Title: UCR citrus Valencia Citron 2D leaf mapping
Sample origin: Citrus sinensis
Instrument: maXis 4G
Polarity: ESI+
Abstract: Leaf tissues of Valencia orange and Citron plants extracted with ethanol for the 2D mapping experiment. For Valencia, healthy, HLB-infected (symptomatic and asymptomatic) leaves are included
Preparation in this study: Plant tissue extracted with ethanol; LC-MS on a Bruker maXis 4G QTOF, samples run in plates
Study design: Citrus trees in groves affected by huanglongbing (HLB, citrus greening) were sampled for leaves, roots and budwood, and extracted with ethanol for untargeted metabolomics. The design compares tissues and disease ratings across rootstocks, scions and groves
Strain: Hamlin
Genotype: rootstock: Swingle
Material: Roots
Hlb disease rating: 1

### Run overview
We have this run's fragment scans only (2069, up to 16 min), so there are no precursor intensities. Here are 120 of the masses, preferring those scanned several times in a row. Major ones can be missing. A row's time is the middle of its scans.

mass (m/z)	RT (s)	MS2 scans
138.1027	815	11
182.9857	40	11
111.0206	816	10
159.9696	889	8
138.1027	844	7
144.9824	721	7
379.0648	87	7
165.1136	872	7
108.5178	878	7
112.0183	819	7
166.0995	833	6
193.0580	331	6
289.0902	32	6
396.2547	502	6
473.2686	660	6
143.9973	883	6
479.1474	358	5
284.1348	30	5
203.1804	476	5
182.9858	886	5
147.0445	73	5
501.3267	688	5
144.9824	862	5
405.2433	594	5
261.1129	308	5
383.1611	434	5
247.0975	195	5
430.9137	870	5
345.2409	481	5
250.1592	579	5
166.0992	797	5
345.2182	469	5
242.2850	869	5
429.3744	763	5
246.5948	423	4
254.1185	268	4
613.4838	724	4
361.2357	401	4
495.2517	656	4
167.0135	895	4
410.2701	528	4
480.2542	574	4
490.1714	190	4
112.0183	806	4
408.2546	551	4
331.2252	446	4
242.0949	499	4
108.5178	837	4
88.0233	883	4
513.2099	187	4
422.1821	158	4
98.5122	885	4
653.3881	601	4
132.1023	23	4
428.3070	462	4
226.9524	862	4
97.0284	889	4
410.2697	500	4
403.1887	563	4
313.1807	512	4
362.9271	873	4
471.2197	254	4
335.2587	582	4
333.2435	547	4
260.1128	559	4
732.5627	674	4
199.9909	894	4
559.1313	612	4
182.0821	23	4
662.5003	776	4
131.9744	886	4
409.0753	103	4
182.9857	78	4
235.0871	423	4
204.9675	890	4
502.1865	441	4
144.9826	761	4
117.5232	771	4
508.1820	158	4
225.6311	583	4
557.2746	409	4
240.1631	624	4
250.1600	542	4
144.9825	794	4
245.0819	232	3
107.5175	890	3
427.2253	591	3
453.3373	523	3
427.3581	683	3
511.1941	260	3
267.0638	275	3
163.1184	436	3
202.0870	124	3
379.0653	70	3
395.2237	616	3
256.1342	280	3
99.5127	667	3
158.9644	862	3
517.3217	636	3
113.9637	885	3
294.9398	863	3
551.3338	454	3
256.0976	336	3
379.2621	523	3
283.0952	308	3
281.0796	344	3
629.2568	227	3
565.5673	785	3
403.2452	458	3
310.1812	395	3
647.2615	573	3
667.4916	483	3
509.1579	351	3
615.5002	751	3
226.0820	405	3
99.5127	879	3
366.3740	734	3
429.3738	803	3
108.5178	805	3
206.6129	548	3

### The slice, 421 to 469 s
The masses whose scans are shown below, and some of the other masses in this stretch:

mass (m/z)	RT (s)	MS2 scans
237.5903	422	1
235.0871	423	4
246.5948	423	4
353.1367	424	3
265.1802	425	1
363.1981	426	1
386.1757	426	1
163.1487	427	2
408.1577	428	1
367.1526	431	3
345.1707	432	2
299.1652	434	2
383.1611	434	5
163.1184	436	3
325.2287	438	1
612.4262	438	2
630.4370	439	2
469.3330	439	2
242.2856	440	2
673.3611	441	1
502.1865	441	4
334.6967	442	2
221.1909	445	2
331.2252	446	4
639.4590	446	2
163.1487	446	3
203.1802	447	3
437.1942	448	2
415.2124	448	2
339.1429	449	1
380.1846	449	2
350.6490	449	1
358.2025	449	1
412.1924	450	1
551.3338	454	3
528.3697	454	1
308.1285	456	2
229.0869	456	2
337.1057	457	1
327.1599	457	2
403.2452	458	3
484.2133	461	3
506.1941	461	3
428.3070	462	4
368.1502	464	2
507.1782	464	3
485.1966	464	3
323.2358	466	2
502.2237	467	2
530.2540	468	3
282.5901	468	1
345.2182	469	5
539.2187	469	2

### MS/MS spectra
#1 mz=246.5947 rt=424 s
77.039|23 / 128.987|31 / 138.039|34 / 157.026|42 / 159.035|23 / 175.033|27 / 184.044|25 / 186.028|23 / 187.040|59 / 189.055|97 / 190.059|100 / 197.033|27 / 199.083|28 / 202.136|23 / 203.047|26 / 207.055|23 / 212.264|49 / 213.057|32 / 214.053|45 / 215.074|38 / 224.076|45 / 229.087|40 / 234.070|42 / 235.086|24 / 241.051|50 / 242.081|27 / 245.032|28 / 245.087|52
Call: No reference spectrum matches. No confident formula.

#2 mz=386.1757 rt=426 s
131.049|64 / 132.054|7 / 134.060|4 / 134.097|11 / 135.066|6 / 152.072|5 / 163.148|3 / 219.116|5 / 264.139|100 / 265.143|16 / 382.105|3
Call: C25H24NO3+; most likely C25H23NO3 as [M+H]+. No structure assigned.
Fragment ions: 264.139 C18H18NO+; 219.116 C17H15+; 152.072 C8H10NO2+; 134.097 C9H12N+; 134.060 C8H8NO+; 131.049 C9H7O+

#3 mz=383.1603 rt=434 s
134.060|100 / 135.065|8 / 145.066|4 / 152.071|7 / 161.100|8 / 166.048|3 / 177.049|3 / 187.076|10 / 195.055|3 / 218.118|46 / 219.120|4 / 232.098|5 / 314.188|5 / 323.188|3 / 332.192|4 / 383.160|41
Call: C21H23N2O5+; most likely C21H22N2O5 as [M+H]+. No structure assigned.
Fragment ions: 383.160 C21H23N2O5+ precursor; 232.098 C13H14NO3+; 218.118 C13H16NO2+; 187.076 C12H11O2+; 152.071 C8H10NO2+; 145.066 C10H9O+; 134.060 C8H8NO+

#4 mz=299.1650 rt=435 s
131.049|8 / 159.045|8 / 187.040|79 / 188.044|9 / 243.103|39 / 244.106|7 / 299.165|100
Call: Composition C19H23O3+; not identified further.
Fragment ions: 299.165 C19H23O3+ precursor; 243.103 C15H15O3+; 187.040 C11H7O3+; 159.045 C10H7O2+; 131.049 C9H7O+

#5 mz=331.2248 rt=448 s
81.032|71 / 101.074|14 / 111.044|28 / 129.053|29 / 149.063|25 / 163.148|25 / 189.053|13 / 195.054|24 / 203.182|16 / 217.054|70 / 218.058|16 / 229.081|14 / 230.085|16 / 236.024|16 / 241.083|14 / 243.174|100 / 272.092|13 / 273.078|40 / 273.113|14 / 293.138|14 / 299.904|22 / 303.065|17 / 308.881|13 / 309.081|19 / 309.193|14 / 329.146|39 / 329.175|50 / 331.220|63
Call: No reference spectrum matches. No confident formula.

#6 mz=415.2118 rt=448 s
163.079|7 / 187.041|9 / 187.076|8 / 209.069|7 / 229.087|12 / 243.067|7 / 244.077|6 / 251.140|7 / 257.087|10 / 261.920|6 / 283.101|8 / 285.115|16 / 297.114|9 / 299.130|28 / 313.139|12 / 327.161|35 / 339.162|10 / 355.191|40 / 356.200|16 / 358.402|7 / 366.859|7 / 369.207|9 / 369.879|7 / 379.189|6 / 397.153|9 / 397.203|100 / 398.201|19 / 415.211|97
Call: Tentative composition C24H31O6+.
Fragment ions: 415.211 C24H31O6+ precursor; 397.203 C24H29O5+; 379.189 C24H27O4+; 369.207 C23H29O4+; 356.200 C22H28O4+•; 355.191 C22H27O4+; 327.161 C20H23O4+; 299.130 C18H19O4+; 297.114 C18H17O4+; 285.115 C17H17O4+; 243.067 C14H11O4+; 229.087 C14H13O3+; 187.076 C12H11O2+

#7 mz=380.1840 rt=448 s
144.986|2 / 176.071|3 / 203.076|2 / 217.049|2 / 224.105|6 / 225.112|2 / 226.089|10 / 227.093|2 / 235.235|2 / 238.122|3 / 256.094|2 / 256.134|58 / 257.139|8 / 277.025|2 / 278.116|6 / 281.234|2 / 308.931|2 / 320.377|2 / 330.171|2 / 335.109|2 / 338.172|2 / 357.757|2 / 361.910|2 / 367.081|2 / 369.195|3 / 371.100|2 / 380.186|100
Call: C21H27NNaO4+; most likely C21H27NO4 as [M+Na]+. No structure assigned. Class: Quinolines and derivatives.
Fragment ions: 380.186 C21H27NNaO4+ precursor; 278.116 C16H17NNaO2+; 256.134 C16H18NO2+; 238.122 C14H17NNaO+; 224.105 C13H15NNaO+; 176.071 C10H10NO2+

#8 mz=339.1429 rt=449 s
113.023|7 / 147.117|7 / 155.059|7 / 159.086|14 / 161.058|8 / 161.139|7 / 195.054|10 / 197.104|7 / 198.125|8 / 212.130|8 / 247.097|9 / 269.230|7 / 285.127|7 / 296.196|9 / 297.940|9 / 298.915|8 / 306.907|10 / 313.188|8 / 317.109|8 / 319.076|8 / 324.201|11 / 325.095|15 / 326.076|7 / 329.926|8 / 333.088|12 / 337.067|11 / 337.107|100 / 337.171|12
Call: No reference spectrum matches. No confident formula. Small ions: 161.139 C6H17N4O+, 147.117 C11H15+, 113.023 C5H5O3+.

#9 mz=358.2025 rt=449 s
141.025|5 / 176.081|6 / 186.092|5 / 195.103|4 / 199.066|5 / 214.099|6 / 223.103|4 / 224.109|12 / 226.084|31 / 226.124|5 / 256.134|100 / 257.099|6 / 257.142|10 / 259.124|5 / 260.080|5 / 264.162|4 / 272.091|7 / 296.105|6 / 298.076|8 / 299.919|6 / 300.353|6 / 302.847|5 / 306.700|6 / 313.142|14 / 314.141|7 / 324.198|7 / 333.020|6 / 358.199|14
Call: Appears at about the same time as scan 7, and together they fit one molecule, C21H27NO4, as [M+Na]+ there and [M+H]+ here. The ion is then C21H28NO4+.
Fragment ions: 358.199 C21H28NO4+ precursor; 314.141 C18H20NO4+; 256.134 C16H18NO2+; 226.124 C15H16NO+; 224.109 C15H14NO+; 195.103 C11H15O3+; 186.092 C12H12NO+

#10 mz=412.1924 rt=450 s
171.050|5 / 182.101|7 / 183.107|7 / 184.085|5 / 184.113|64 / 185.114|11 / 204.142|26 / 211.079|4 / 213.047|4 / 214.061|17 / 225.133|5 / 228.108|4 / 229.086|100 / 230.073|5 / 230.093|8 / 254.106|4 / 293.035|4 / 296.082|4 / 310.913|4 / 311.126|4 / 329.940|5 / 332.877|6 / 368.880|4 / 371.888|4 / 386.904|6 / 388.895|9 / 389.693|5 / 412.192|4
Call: Tentative composition C27H26NO3+.
Fragment ions: 412.192 C27H26NO3+ precursor; 229.086 C14H13O3+; 184.113 C13H14N+
Candidates for C27H25NO3 [M+H]+, with the chance of each: 18% Cc1oc2c3c(ccc2c(=O)c1C)OCC1C3Nc2cc3ccccc3cc2C1(C)C; 82% something else

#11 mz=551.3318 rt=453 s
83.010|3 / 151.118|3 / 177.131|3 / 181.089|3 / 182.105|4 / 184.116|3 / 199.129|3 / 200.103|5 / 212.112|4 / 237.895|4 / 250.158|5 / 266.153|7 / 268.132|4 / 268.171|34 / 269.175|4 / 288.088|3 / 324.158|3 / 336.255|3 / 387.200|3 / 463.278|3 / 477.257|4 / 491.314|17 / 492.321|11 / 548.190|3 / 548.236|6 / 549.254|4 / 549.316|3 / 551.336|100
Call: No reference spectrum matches. Tentative formulas, best first: C27H48N2NaO8+, score 0.08.

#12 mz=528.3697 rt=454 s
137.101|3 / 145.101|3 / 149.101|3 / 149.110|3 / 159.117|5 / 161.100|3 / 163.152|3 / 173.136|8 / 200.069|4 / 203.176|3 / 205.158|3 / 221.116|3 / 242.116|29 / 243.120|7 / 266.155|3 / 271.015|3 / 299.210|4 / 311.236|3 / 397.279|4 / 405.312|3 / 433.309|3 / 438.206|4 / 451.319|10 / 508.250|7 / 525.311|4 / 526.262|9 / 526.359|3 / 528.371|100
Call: Tentative composition C32H50NO5+.

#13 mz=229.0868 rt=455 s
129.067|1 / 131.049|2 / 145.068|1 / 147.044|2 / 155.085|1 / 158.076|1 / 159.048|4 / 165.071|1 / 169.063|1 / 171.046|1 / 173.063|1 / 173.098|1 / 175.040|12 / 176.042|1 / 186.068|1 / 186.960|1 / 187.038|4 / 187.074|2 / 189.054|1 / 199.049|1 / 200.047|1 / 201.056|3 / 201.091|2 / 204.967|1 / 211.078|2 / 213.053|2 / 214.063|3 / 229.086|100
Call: C14H13O3+; most likely C14H12O3 as [M+H]+. No structure assigned. Class: Coumarins and derivatives. A better scan would help confirm this.
Fragment ions: 229.086 C14H13O3+ precursor; 214.063 C13H10O3+•; 201.091 C13H13O2+; 175.040 C10H7O3+; 165.071 C13H9+; 147.044 C9H7O2+; 131.049 C9H7O+
Candidates for C14H12O3 [M+H]+, with the chance of each: 8% Seselin, CC1(C)C=Cc2c(ccc3ccc(=O)oc23)O1; 7% angenomalin, C=C(C)C1Cc2c(ccc3ccc(=O)oc23)O1; 85% something else

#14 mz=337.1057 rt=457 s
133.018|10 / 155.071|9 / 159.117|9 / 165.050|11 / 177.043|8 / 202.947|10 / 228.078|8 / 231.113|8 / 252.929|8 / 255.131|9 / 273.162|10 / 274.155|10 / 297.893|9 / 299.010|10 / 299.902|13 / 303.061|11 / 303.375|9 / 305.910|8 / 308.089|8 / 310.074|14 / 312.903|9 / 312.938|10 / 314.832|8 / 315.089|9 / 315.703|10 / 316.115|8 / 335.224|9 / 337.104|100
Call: Tentative composition C18H18NaO5+. Another ion of the same compound would help confirm this.

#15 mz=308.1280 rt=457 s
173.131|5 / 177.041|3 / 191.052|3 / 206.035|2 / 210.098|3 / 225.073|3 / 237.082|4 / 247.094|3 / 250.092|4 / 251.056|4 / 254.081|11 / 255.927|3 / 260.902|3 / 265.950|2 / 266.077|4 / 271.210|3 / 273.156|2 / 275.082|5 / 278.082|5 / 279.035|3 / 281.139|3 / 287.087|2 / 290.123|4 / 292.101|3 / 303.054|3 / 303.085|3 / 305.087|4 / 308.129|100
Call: Tentative composition C19H18NO3+. A better scan would help confirm this.

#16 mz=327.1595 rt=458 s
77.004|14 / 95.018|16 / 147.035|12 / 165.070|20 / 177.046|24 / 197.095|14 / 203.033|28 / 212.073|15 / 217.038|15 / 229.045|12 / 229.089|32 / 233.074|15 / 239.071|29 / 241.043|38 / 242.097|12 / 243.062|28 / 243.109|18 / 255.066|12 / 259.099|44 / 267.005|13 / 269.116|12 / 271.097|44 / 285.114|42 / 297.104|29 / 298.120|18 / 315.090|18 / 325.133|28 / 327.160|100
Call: C20H23O4+; most likely C20H22O4 as [M+H]+. No structure assigned. Much of the strong signal is not assigned to this ion.

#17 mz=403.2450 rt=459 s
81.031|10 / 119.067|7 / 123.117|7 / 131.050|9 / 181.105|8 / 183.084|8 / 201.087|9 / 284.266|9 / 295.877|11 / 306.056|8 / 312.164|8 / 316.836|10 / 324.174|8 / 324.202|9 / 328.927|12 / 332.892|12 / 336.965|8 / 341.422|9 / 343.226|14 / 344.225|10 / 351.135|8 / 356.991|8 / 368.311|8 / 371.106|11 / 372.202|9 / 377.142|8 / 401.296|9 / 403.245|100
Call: Tentative composition C22H36NaO5+. A better scan would help confirm this.

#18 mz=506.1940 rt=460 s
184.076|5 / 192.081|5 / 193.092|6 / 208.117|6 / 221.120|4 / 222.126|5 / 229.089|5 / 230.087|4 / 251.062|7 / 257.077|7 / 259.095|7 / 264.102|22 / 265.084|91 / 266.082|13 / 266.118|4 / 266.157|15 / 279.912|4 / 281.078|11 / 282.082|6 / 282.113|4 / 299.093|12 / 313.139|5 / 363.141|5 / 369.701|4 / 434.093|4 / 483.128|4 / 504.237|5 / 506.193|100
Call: Tentative composition C30H29NNaO5+. Another ion of the same compound would help confirm this.
Fragment ions: 506.193 C30H29NNaO5+ precursor; 363.141 C26H19O2+; 299.093 C17H15O5+; 282.113 C17H16NO3+; 281.078 C15H14NaO4+; 266.118 C17H16NO2+; 266.082 C16H12NO3+; 265.084 C15H14NaO3+; 259.095 C13H16NaO4+; 222.126 C14H17NNa+; 192.081 C14H10N+; 184.076 C12H10NO+

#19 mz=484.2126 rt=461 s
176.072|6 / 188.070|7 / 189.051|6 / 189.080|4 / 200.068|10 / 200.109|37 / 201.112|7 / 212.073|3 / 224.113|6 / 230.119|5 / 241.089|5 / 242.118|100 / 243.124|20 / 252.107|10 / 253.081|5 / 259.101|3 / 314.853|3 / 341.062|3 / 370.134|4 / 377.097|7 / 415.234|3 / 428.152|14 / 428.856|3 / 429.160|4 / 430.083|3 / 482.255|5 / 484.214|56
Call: Tentative composition C30H30NO5+.
Fragment ions: 484.214 C30H30NO5+ precursor; 428.152 C26H22NO5+; 242.118 C15H16NO2+; 230.119 C14H16NO2+; 200.068 C9H12O5+•; 176.072 C10H10NO2+

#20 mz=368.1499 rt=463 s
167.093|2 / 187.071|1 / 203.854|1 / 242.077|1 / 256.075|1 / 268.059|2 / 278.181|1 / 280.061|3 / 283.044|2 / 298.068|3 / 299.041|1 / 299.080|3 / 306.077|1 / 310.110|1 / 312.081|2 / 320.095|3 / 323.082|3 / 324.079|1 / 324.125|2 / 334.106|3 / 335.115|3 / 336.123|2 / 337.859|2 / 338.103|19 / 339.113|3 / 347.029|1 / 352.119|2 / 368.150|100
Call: C21H22NO5+; most likely C21H21NO5 as [M+H]+. No structure assigned.
Fragment ions: 368.150 C21H22NO5+ precursor; 352.119 C20H18NO5+; 339.113 C19H17NO5+•; 338.103 C19H16NO5+; 336.123 C20H18NO4+; 335.115 C20H17NO4+•; 324.125 C19H18NO4+; 320.095 C19H14NO4+; 306.077 C18H12NO4+; 299.080 C16H13NO5+•; 280.061 C16H10NO4+; 256.075 C18H10NO+

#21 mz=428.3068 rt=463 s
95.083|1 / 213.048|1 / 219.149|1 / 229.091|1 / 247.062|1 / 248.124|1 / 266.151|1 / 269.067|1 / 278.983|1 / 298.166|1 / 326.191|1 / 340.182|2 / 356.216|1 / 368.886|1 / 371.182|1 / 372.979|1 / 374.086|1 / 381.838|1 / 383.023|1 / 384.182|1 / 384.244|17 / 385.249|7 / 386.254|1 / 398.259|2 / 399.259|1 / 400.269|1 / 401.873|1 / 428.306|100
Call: Tentative composition C29H38N3+.
Fragment ions: 428.306 C29H38N3+ precursor; 398.259 C27H32N3+; 384.244 C26H30N3+; 326.191 C24H24N+

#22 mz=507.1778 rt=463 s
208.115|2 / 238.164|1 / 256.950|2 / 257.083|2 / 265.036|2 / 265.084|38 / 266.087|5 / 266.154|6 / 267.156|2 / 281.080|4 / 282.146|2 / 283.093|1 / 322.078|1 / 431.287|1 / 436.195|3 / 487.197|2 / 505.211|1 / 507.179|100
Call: Tentative composition C30H28NaO6+.
Fragment ions: 507.179 C30H28NaO6+ precursor; 265.084 C15H14NaO3+; 257.083 C15H13O4+

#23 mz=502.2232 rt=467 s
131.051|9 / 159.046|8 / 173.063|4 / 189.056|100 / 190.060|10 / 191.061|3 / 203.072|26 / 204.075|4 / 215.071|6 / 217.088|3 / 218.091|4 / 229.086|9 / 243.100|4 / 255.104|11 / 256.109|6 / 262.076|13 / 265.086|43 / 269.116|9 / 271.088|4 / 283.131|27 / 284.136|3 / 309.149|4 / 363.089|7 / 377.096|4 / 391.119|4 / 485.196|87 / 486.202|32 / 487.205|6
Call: Composition C30H32NO6+; not identified further.
Fragment ions: 485.196 C30H29O6+; 391.119 C23H19O6+; 363.089 C21H15O6+; 265.086 C17H13O3+; 255.104 C16H15O3+; 229.086 C14H13O3+; 215.071 C13H11O3+; 203.072 C15H9N+•; 189.056 C11H9O3+

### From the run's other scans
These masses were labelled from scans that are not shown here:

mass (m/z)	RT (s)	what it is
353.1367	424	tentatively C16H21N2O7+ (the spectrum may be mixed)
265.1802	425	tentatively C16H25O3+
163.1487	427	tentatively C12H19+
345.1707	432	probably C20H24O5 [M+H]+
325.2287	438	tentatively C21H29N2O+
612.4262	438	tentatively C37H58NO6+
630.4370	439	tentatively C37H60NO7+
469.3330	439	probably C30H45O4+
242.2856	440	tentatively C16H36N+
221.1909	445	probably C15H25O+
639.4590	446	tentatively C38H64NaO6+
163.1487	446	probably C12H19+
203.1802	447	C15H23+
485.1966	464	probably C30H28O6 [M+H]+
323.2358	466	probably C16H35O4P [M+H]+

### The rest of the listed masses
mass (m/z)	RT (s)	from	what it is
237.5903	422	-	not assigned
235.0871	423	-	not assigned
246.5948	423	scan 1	not assigned
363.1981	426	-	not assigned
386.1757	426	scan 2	probably C25H23NO3 [M+H]+
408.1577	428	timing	probably [M+Na]+ of the molecule that gives 386.1757 (C25H23NO3)
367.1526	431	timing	probably [M+Na]+ of the molecule that gives 345.1707 (C20H24O5)
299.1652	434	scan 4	C19H23O3+
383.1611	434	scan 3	probably C21H22N2O5 [M+H]+
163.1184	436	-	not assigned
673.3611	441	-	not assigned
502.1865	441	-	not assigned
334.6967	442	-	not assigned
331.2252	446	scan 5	not assigned
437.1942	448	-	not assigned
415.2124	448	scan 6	tentatively C24H31O6+
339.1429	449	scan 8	not assigned
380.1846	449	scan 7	probably C21H27NO4 [M+Na]+
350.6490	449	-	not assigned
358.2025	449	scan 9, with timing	probably [M+H]+ of the molecule that gives 380.1846 (C21H27NO4)
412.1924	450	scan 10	tentatively C27H26NO3+
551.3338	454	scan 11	not assigned
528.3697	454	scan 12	tentatively C32H50NO5+
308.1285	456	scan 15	tentatively C19H18NO3+
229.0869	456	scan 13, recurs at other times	probably C14H12O3 [M+H]+ (perhaps background, or a peak's tail)
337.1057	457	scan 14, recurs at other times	tentatively C18H18NaO5+ (perhaps background, or a peak's tail)
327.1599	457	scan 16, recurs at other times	probably C20H22O4 [M+H]+ (the spectrum may be mixed) (perhaps background, or a peak's tail)
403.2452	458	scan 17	tentatively C22H36NaO5+
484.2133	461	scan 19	tentatively C30H30NO5+
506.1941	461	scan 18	tentatively C30H29NNaO5+
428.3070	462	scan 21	tentatively C29H38N3+
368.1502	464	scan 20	probably C21H21NO5 [M+H]+
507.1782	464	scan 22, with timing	probably [M+Na]+ of the molecule that gives 485.1966 (C30H28O6)
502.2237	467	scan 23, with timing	probably [M+NH4]+ of the molecule that gives 485.1966 (C30H28O6)
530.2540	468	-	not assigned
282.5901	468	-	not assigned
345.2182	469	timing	probably [M+Na]+ of the molecule that gives 323.2358 (C16H35O4P)
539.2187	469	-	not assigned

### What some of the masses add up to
- At 426 s, 2 masses probably come from one molecule, C25H23NO3: 386.1757 [M+H]+ and 408.1577 [M+Na]+.
- At 432 s, 2 masses probably come from one molecule, C20H24O5: 345.1707 [M+H]+ and 367.1526 [M+Na]+.
- At 449 s, 2 masses probably come from one molecule, C21H27NO4: 380.1846 [M+Na]+ and 358.2025 [M+H]+.
- At 464 s, 3 masses probably come from one molecule, C30H28O6: 485.1966 [M+H]+, 507.1782 [M+Na]+ and 502.2237 [M+NH4]+.
- At 466 s, 2 masses probably come from one molecule, C16H35O4P: 323.2358 [M+H]+ and 345.2182 [M+Na]+.